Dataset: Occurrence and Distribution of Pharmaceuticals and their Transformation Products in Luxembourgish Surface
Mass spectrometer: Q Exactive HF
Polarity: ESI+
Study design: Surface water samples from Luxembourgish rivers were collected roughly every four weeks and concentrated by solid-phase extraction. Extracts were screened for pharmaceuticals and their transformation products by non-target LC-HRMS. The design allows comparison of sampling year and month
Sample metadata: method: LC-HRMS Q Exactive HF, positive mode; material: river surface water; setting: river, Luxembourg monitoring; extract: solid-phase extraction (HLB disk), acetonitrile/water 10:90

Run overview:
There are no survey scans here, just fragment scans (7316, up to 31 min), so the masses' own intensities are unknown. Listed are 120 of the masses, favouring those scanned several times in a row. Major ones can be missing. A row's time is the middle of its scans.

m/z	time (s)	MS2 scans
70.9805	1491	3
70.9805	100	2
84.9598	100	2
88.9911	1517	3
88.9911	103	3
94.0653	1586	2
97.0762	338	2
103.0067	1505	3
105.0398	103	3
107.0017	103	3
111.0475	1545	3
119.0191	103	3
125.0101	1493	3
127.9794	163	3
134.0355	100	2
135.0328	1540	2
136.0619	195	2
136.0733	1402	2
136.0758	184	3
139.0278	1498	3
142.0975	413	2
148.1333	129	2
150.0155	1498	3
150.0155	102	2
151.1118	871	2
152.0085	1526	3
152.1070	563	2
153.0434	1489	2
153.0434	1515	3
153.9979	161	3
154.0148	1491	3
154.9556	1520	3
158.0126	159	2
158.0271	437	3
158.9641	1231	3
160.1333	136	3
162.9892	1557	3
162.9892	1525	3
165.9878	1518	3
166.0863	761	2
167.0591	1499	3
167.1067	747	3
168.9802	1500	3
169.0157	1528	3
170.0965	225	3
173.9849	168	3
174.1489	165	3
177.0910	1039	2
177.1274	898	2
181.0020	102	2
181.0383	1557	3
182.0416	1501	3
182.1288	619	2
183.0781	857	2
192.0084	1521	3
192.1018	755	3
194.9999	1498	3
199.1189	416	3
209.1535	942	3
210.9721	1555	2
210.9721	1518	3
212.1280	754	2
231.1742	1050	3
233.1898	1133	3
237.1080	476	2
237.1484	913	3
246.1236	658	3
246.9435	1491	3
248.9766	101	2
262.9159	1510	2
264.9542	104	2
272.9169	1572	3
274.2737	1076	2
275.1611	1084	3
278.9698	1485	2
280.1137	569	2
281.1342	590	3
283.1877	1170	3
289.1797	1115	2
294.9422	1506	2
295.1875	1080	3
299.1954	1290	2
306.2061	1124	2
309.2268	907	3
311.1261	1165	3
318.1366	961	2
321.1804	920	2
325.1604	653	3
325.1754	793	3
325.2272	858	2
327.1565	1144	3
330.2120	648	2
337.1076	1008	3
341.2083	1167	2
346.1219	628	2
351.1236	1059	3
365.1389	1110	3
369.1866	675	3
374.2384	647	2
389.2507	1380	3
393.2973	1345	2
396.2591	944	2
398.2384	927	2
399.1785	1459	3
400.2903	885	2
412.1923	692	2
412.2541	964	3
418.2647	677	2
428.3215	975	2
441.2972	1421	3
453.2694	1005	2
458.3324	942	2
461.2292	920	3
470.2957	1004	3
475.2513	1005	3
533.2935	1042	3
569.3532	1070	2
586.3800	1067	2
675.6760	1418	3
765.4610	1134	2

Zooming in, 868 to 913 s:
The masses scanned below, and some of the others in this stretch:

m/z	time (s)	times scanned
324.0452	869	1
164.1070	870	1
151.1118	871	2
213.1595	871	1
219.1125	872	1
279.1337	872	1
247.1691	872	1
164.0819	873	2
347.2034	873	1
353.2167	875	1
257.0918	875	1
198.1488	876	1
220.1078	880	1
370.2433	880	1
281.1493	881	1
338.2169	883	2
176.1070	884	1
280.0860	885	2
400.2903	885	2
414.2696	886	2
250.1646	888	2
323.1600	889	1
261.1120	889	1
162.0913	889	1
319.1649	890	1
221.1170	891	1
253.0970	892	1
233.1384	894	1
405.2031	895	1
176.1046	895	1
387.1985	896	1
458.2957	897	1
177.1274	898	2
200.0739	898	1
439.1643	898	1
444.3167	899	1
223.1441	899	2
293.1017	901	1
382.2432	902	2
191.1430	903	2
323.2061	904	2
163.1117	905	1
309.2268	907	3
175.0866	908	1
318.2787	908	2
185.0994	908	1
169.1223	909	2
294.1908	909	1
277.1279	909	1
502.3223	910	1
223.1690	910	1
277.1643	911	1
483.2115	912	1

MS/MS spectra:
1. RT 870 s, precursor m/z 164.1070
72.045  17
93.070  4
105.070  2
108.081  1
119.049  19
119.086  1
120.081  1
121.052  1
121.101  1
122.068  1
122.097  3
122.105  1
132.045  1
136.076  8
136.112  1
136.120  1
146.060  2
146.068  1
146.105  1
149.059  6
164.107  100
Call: Likely formula C10H13NO ([M+H]+, ion C10H14NO+).

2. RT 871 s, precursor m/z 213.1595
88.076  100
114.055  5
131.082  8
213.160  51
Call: Likely formula C11H20N2O2 ([M+H]+, ion C11H21N2O2+). Likely class: Oxazinanes.
Ranked candidates for C11H20N2O2 [M+H]+: 0.39 N-cyclohexylmorpholine-4-carboxamide, O=C(NC1CCCCC1)N1CCOCC1; 0.61 none of these

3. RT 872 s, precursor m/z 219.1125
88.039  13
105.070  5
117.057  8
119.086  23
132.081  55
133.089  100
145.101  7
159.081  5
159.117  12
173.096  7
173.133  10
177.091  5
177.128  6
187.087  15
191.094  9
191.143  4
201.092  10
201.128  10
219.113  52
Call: Mass differences fit CH4O to 187.087. Likely formula C12H14N2O2 ([M+H]+, ion C12H15N2O2+).

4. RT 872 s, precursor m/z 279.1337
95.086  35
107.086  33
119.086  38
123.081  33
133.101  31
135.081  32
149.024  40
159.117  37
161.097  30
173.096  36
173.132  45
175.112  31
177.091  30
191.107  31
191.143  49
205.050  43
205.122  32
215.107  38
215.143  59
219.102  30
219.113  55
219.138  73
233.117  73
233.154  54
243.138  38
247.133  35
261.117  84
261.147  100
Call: Mass differences fit C2H4O2 to 219.113. Tentative composition C14H19N2O4+. The call may need more than this one scan.

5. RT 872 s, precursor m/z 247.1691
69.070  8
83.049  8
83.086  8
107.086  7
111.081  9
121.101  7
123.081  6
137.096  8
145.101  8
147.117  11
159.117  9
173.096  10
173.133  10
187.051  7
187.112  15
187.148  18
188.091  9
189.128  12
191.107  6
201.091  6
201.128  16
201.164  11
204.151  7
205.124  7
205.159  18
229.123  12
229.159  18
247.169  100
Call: Ion formula C16H23O2+; adduct and structure open.

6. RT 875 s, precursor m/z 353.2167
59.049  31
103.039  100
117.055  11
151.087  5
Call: Ion formula C16H33O8+; adduct and structure open.

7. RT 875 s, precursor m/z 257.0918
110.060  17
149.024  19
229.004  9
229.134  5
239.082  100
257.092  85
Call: Likely formula C14H12N2O3 ([M+H]+, ion C14H13N2O3+).

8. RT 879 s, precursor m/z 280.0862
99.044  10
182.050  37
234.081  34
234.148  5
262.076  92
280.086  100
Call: Likely formula C11H13N5O2S ([M+H]+, ion C11H14N5O2S+). Likely class: Imidazopyrimidines.
Ranked candidates for C11H13N5O2S [M+H]+: 0.22 CSc1nc(NCC=C(C)C(=O)O)c2[nH]cnc2n1 (in silico); 0.78 none of these

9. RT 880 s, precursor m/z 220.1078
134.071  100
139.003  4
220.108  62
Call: Likely formula C11H13N3O2 ([M+H]+, ion C11H14N3O2+).

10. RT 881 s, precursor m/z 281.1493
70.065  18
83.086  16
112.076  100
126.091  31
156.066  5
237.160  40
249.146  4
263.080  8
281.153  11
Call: Tentative composition C14H21N2O4+.

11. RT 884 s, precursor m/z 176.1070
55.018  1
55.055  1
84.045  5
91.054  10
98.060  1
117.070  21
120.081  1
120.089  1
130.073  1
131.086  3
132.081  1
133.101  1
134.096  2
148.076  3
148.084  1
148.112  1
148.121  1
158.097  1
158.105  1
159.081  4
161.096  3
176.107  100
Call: Likely formula C11H13NO ([M+H]+, ion C11H14NO+).
Ranked candidates: 0.20 O=C1CCC(Cc2ccccc2)N1 as [M+H]+; 0.03 4-amino-5-phenylpentanoic acid, NC(CCC(=O)O)Cc1ccccc1 as [M+H-H2O]+; 0.77 none of these

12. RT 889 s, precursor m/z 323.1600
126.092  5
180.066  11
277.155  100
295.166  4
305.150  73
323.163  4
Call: Likely formula C16H22N2O5 ([M+H]+, ion C16H23N2O5+).

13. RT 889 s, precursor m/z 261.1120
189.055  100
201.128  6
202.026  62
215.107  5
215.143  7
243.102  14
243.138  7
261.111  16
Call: Ion formula C15H17O4+; adduct and structure open. Likely class: Coumarins and derivatives.

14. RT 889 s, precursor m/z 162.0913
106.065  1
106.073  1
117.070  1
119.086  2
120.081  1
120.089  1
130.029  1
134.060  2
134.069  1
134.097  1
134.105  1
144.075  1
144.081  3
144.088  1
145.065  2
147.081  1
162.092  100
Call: Ion formula C10H12NO+; adduct and structure open.

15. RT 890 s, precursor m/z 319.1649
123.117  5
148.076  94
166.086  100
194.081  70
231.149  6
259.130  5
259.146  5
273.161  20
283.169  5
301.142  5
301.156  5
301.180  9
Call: Likely formula C17H22N2O4 ([M+H]+, ion C17H23N2O4+).

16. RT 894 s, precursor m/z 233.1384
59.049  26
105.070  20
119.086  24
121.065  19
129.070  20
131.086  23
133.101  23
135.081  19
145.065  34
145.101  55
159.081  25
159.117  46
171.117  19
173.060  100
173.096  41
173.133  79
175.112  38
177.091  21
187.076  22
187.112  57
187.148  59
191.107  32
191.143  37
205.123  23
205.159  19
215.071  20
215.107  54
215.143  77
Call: Small ions: 59.049 C3H7O+.

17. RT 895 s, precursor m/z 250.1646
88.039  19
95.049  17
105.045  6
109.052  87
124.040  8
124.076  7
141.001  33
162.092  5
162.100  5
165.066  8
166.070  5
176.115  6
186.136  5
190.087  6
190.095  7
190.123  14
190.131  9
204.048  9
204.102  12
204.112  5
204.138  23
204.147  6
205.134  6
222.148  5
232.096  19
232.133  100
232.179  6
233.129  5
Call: Small ions: 105.045 C6H5N2+, 88.039 C3H6NO2+.

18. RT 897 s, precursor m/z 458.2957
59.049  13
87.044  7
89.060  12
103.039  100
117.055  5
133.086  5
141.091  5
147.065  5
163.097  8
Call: Likely formula C20H40O10 ([M+NH4]+, ion C20H44NO10+). Likely class: Carboxylic acids and derivatives.
Ranked candidates for C20H40O10 [M+NH4]+: 0.18 COC(=O)COCCOCCOCCOCCOCCOCCOCCOC(C)C; 0.03 CC(C)(C)OC(=O)COCCOCCOCCOCCOCCOCCOCCO; 0.03 COCCOCCOCCOCCOCCOCCOCCOCC(=O)OC(C)C (in silico); 0.76 none of these

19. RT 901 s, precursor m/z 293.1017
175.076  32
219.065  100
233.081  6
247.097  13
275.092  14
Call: Ion formula C15H17O6+; adduct and structure open.

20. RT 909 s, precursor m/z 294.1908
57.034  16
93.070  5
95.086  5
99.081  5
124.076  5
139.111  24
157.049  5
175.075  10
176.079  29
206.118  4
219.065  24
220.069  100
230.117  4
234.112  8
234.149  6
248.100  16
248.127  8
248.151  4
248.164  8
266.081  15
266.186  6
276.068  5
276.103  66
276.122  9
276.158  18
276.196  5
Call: Tentative composition C13H28NO6+. The call may need more than this one scan. Some main peaks are unassigned, so the spectrum may be mixed.

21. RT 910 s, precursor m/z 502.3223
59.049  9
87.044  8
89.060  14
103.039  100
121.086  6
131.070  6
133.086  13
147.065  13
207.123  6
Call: Likely formula C22H44O11 ([M+NH4]+, ion C22H48NO11+).
Ranked candidates for C22H44O11 [M+NH4]+: 0.34 CC(C)(C)OC(=O)COCCOCCOCCOCCOCCOCCOCCOCCO; 0.06 COCCOCCOCCOCCOCCOCCOCCOCCOCC(=O)OC(C)C (in silico); 0.60 none of these

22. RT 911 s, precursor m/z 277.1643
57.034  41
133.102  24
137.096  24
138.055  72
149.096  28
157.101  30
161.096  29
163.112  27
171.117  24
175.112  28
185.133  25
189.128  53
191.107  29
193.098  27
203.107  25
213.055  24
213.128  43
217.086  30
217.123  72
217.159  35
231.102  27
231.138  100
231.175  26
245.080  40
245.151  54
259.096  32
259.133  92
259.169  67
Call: Tentative composition C13H25O6+. The call may need more than this one scan.

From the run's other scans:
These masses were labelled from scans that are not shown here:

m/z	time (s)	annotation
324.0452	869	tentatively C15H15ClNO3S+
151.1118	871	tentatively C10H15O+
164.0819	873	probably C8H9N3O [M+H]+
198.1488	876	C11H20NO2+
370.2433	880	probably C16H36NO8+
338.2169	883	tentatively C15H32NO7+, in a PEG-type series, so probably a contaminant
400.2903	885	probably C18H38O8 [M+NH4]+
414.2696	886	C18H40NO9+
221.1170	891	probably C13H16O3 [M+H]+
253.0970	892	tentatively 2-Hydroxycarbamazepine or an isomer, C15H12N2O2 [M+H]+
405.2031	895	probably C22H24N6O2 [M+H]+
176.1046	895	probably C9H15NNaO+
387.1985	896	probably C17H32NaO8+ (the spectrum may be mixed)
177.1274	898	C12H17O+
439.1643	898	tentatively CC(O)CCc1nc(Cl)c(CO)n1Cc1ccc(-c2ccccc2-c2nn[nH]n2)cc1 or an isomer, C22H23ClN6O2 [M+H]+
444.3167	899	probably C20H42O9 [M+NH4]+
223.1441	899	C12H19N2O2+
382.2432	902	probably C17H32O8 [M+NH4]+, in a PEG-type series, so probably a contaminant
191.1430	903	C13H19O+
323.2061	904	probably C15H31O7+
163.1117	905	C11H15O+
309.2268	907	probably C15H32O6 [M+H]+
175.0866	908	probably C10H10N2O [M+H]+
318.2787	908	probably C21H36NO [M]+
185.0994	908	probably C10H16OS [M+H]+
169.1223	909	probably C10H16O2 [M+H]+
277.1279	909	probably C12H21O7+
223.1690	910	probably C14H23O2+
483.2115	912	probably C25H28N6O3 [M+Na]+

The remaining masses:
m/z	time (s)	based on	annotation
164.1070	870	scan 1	probably C10H13NO [M+H]+
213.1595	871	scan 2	probably C11H20N2O2 [M+H]+
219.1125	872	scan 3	probably C12H14N2O2 [M+H]+
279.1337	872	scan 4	tentatively C14H19N2O4+
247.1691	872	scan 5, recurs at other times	C16H23O2+ (perhaps background, or a peak's tail)
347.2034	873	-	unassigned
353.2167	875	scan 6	C16H33O8+
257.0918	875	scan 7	probably C14H12N2O3 [M+H]+
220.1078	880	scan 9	probably C11H13N3O2 [M+H]+
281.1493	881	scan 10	tentatively C14H21N2O4+
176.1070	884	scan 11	probably C11H13NO [M+H]+
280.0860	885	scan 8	probably C11H13N5O2S [M+H]+
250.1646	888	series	probably an ethoxylated polymer, one of a series with steps of C2H4O
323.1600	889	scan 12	probably C16H22N2O5 [M+H]+
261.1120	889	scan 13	C15H17O4+
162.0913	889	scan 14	C10H12NO+
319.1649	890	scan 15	probably C17H22N2O4 [M+H]+
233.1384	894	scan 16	unassigned
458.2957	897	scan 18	probably C20H40O10 [M+NH4]+
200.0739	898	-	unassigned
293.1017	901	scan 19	C15H17O6+
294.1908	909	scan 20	tentatively C13H28NO6+ (the spectrum may be mixed), in a PEG-type series, so probably a contaminant
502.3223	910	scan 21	probably C22H44O11 [M+NH4]+
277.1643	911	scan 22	tentatively C13H25O6+